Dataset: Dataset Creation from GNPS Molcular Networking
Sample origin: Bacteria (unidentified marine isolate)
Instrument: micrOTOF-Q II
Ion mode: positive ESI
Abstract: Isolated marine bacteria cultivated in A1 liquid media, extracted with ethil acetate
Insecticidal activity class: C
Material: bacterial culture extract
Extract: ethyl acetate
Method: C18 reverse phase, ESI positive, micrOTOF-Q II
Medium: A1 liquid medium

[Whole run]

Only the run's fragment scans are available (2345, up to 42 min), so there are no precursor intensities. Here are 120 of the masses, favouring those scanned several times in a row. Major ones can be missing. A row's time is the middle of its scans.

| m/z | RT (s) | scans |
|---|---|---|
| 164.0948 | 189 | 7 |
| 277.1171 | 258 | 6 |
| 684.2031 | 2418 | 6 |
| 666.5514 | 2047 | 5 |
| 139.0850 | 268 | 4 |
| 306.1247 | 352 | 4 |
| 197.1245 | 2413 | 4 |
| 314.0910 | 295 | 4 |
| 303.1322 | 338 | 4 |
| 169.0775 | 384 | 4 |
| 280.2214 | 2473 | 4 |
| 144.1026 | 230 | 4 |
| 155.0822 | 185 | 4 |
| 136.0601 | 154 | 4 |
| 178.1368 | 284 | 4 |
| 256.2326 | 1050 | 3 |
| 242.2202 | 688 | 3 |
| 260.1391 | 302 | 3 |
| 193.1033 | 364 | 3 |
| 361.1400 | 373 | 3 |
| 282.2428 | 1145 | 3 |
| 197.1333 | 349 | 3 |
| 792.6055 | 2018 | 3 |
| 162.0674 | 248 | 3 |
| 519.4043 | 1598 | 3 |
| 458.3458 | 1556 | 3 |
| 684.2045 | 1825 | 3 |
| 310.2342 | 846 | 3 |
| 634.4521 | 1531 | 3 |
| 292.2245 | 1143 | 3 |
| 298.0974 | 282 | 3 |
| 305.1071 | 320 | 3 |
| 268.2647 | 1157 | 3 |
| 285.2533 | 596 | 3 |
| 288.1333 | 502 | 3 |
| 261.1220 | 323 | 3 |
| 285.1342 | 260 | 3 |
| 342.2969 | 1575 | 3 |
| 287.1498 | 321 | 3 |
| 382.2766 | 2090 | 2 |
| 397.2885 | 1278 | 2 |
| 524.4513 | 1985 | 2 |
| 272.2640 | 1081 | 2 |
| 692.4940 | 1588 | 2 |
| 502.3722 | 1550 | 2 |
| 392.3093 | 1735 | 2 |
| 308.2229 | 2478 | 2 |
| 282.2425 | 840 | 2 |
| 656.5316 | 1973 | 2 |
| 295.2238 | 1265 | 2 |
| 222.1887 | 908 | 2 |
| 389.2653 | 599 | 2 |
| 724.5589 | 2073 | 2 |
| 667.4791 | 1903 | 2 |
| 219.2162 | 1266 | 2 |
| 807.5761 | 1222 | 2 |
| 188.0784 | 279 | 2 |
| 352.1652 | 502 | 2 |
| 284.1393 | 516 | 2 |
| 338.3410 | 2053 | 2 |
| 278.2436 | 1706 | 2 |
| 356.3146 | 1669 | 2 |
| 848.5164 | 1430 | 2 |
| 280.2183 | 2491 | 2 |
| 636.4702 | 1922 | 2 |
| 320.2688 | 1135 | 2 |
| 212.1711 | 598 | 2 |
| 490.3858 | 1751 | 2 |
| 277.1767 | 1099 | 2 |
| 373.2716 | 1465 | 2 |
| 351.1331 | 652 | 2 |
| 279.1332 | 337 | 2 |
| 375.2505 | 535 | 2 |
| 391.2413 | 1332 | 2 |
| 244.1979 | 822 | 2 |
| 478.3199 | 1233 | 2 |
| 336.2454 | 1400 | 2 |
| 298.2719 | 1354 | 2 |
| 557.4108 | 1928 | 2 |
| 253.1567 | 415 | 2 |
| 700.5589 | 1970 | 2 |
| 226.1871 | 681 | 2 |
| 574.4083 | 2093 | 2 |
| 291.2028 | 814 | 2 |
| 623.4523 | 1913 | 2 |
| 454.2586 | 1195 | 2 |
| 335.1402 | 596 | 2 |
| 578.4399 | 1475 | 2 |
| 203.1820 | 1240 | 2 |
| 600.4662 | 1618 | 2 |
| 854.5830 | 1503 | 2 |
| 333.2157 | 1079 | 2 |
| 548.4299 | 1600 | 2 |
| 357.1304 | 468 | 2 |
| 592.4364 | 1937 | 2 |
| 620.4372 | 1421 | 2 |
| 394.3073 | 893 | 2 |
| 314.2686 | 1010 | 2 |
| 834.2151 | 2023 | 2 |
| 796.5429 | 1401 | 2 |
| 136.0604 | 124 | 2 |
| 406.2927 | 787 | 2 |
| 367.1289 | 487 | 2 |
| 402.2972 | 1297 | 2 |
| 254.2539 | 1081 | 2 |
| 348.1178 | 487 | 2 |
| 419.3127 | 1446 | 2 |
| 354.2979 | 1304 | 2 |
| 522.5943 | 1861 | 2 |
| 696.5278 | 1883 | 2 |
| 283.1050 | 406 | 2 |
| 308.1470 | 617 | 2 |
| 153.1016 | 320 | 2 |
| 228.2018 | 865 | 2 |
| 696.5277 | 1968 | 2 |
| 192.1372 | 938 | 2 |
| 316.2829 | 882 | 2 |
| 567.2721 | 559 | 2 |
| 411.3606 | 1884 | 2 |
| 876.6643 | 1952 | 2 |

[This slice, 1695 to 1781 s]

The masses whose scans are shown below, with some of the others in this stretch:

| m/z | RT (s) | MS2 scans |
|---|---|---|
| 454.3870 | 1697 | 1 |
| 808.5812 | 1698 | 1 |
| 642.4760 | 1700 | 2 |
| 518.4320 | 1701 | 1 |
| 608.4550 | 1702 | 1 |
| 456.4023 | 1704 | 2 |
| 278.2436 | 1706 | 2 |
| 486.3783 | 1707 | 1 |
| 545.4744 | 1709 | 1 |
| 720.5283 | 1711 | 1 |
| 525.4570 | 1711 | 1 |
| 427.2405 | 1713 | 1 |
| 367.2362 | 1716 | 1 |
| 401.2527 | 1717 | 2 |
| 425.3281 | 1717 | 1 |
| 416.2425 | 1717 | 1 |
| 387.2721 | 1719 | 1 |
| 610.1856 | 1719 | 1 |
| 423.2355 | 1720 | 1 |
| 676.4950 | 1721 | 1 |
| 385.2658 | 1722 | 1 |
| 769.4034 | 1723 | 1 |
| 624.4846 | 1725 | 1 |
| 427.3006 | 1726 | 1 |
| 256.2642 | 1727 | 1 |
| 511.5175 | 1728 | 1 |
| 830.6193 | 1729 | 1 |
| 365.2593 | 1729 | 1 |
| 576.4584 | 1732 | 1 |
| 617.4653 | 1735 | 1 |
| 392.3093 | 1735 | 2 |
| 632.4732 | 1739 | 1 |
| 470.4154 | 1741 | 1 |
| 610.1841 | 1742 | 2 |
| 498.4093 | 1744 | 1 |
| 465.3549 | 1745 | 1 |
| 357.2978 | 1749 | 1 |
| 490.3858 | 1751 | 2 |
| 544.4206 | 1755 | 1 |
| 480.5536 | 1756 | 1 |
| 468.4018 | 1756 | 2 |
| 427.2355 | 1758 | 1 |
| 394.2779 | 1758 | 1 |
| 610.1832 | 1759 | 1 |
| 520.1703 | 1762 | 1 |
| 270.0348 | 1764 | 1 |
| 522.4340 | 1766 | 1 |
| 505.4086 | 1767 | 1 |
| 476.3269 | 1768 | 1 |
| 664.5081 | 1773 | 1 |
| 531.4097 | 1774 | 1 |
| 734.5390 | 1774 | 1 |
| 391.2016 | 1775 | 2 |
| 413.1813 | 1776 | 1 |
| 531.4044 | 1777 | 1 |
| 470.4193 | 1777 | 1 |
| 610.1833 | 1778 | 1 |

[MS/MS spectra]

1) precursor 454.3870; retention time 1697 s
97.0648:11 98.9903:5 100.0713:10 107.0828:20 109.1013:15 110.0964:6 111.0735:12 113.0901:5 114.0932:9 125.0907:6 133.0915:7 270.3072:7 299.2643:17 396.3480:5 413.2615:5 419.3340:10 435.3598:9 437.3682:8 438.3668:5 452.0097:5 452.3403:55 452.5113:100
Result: By mass alone: 110.0964 C7H12N+, 109.1013 C8H13+.

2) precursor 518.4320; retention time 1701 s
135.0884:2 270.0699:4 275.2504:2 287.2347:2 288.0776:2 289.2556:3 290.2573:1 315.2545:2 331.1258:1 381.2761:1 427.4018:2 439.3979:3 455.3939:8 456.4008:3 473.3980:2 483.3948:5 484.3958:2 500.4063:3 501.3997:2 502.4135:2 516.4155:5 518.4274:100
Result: Precursor loses NH3 to 501.3997, H2O + NH3 to 483.3948. Tentative formulas, best first: C31H56N3O3+ 0.15.

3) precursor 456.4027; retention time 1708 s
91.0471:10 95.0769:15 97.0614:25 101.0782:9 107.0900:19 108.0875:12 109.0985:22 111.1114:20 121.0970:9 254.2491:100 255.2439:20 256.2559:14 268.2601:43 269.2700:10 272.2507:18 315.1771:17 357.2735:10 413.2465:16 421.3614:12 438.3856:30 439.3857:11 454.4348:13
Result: Best ion formula, uncertain: C27H54NO4+. Some main peaks are unassigned, so the spectrum may be mixed.

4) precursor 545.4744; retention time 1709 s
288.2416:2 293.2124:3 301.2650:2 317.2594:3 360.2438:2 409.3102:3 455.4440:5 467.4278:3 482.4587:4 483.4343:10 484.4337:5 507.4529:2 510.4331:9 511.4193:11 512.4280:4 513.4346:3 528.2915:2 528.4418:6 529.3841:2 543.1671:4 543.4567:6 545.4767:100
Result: Precursor loses NH3 to 528.4418, H2O + NH3 to 510.4331, C6H6 to 467.4278.

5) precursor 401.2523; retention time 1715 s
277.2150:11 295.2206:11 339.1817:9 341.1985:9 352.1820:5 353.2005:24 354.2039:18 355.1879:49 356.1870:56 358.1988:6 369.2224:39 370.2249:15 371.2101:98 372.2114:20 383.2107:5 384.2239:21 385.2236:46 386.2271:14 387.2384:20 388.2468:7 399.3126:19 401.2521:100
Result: Precursor loses NH3 to 384.2239, CH4O to 369.2224.

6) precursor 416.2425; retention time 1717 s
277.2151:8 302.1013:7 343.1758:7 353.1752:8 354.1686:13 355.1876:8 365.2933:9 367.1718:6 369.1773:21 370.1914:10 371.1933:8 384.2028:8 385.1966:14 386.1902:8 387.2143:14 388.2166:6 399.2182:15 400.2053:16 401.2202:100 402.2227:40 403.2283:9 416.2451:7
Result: Precursor loses CH5N to 385.1966.

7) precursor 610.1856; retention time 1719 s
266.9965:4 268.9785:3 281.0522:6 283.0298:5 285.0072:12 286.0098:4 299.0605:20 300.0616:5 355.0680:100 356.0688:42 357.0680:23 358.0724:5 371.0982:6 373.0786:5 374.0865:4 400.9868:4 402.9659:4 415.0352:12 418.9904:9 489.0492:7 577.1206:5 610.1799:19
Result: Reads as siloxane background ion.

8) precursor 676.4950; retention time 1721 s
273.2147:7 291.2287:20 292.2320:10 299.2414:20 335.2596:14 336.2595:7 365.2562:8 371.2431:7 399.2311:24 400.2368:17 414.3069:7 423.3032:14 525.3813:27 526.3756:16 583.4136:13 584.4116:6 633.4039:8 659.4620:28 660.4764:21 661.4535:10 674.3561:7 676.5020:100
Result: Best ion formula, uncertain: C36H70NO10+. This scan alone may not settle the call.
Assigned peaks:
- 291.2287 C19H31O2+
- 371.2431 C20H35O6+
- 583.4136 C33H59O8+
- 659.4620 C36H67O10+
- 676.5020 C36H70NO10+ (precursor)

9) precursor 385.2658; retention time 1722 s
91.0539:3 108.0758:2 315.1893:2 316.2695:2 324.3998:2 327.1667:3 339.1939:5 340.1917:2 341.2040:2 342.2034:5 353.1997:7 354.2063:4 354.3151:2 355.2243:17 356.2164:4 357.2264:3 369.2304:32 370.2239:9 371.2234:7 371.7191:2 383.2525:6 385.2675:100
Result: Tentative formulas, best first: C27H33N2+ 0.08.

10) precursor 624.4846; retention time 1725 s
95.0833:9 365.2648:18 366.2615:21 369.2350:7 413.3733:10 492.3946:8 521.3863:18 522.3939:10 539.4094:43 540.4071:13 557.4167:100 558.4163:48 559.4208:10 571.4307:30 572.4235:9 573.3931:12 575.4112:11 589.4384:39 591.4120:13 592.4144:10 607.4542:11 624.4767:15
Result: Precursor loses NH3 to 607.4542. Tentative formulas, best first: C36H66NO7+ 0.63. Under C36H66NO7+: assigned product ions: 607.4542 C36H63O7+, 589.4384 C36H61O6+, 572.4235 C35H58NO5+, 571.4307 C36H59O5+, 558.4163 C34H56NO5+, 557.4167 C35H57O5+, 540.4071 C34H54NO4+, 539.4094 C35H55O4+, 522.3939 C34H52NO3+, 521.3863 C31H53O6+, 413.3733 C29H49O+, 366.2615 C21H36NO4+, 365.2648 C22H37O4+, 95.0833 C7H11+.

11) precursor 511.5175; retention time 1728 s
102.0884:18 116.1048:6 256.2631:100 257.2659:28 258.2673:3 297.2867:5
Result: The ion at 256.2631 would be the monomer if this is a proton-bound dimer. Tentative formulas, best first: C32H67N2O2+ 0.14.

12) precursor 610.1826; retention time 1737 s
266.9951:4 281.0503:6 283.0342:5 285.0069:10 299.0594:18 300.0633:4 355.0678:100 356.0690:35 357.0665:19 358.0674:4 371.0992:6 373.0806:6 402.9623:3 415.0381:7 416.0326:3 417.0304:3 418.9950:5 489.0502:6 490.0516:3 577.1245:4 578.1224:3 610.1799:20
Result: Reads as siloxane background ion.

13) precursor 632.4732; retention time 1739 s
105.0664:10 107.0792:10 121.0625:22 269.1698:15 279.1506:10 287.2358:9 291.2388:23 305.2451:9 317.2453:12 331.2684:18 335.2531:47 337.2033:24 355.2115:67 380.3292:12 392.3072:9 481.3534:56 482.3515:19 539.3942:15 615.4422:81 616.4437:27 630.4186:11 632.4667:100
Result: Precursor loses NH3 to 615.4422. By mass alone: 107.0792 C3H11N2O2+.

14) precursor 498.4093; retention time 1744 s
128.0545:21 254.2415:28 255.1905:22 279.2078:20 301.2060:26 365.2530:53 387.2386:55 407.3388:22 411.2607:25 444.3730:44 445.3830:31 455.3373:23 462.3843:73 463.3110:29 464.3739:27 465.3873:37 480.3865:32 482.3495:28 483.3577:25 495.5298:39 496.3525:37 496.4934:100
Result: Precursor loses 2 H2O to 462.3843, 3 H2O to 444.3730.

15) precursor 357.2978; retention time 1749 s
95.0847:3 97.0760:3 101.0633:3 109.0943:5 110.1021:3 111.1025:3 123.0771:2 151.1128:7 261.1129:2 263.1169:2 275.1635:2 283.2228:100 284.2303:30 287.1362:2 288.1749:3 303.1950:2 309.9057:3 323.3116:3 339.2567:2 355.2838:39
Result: By mass alone: 151.1128 C10H15O+. Tentative formulas, best first: C21H41O4+ 0.44.

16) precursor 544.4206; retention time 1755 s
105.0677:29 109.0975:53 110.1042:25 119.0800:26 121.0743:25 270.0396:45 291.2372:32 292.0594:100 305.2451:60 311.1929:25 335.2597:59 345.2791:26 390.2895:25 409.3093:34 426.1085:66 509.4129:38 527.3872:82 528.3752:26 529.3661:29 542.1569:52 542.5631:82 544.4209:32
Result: Best ion formula, uncertain: C30H58NO7+. This scan alone may not settle the call. Some main peaks are unassigned, so the spectrum may be mixed.

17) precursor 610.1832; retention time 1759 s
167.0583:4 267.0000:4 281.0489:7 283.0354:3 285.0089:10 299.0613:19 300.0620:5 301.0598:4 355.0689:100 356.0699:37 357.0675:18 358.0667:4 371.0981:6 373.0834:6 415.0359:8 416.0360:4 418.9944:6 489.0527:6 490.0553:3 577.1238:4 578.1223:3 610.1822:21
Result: Reads as siloxane background ion.

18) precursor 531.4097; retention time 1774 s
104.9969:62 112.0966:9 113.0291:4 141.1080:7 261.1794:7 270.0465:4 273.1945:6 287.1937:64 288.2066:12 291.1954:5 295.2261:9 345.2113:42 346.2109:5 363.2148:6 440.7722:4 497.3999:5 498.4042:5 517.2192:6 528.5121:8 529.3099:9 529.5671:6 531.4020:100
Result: Best ion formula, uncertain: C30H59O5S+.
Assigned peaks:
- 295.2261 C18H31O3+
- 345.2113 C18H33O4S+
- 363.2148 C18H35O5S+
- 531.4020 C30H59O5S+ (precursor)
Chance of each structure for C30H58O5S [M+H]+:
- 44% Didodecyl 3,3'-sulphinylbispropionate, CCCCCCCCCCCCOC(=O)CC[S+]([O-])CCC(=O)OCCCCCCCCCCCC
- 56% other

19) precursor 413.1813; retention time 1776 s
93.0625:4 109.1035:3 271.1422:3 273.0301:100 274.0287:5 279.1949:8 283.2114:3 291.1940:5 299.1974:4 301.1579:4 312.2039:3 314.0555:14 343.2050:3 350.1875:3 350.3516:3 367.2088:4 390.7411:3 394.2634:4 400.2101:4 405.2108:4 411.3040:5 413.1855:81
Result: Best ion formula, uncertain: C22H31NaO4P+. Another ion of the same compound would help confirm this.
Assigned peaks:
- 273.0301 C12H11NaO4P+
- 413.1855 C22H31NaO4P+ (precursor)

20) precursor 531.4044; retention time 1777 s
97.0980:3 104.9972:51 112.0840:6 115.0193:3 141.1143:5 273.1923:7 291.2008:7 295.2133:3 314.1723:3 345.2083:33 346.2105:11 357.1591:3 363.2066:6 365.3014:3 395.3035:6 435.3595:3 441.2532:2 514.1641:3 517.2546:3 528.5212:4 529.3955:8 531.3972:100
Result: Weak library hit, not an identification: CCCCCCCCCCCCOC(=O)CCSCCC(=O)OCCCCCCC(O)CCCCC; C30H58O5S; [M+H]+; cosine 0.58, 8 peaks.

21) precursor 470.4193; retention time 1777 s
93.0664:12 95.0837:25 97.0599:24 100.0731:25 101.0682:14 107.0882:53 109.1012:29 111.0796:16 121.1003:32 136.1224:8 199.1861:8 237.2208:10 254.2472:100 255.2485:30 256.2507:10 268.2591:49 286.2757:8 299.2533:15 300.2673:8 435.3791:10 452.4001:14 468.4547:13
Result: Best ion formula, uncertain: C28H56NO4+.
Assigned peaks:
- 95.0837 C7H11+
- 109.1012 C8H13+
- 111.0796 C7H11O+
- 121.1003 C9H13+
- 237.2208 C16H29O+
- 254.2472 C16H32NO+
- 268.2591 C17H34NO+
- 286.2757 C17H36NO2+
- 299.2533 C18H35O3+
- 435.3791 C28H51O3+

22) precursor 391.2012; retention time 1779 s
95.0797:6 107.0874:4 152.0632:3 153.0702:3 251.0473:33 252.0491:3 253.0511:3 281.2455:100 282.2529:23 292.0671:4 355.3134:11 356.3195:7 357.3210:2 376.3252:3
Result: Best ion formula, uncertain: C22H32O4P+. This scan alone may not settle the call. Some main peaks are unassigned, so the spectrum may be mixed.

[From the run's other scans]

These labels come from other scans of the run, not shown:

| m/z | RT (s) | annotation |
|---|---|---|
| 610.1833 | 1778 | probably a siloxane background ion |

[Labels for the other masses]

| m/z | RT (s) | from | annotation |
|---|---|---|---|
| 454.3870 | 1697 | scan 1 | no label |
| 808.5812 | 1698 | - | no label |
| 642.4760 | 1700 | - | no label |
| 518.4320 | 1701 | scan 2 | no label |
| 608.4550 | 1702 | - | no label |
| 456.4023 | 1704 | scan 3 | tentatively C27H54NO4+ (the spectrum may be mixed) |
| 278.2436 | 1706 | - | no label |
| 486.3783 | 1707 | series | likely a PEG-type polymer or detergent, one of a series 44.026 Da apart in neutral mass |
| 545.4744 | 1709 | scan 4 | no label |
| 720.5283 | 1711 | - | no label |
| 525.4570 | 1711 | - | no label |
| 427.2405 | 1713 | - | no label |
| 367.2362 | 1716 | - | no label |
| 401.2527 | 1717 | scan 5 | no label |
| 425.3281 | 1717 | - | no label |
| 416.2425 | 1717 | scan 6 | no label |
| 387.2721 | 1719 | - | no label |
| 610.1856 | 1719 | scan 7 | probably a siloxane background ion |
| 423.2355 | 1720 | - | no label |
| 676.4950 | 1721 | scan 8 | tentatively C36H70NO10+ |
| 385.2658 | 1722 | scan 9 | no label |
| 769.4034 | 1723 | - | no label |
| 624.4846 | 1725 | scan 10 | no label |
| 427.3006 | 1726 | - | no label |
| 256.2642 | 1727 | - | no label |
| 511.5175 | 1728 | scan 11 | no label |
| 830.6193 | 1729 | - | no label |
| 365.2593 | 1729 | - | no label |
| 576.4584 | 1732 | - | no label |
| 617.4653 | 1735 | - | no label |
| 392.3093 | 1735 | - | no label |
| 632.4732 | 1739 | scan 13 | no label |
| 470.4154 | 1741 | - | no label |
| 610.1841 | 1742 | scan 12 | probably a siloxane background ion |
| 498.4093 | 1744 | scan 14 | no label |
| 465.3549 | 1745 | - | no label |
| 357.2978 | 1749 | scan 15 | no label |
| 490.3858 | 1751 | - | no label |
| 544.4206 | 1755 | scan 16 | tentatively C30H58NO7+ (the spectrum may be mixed) |
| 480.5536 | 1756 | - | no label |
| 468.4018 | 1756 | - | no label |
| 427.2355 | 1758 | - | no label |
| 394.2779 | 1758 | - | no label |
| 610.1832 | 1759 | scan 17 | probably a siloxane background ion |
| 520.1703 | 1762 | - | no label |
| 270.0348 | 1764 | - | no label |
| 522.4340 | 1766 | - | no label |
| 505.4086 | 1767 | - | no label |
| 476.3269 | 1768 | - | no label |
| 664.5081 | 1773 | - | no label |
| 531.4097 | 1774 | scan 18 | tentatively C30H59O5S+ |
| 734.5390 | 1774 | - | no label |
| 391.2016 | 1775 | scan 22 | tentatively C22H32O4P+ (the spectrum may be mixed) |
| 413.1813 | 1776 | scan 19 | tentatively C22H31NaO4P+ |
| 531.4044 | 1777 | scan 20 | no label |
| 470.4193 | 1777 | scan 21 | tentatively C28H56NO4+ |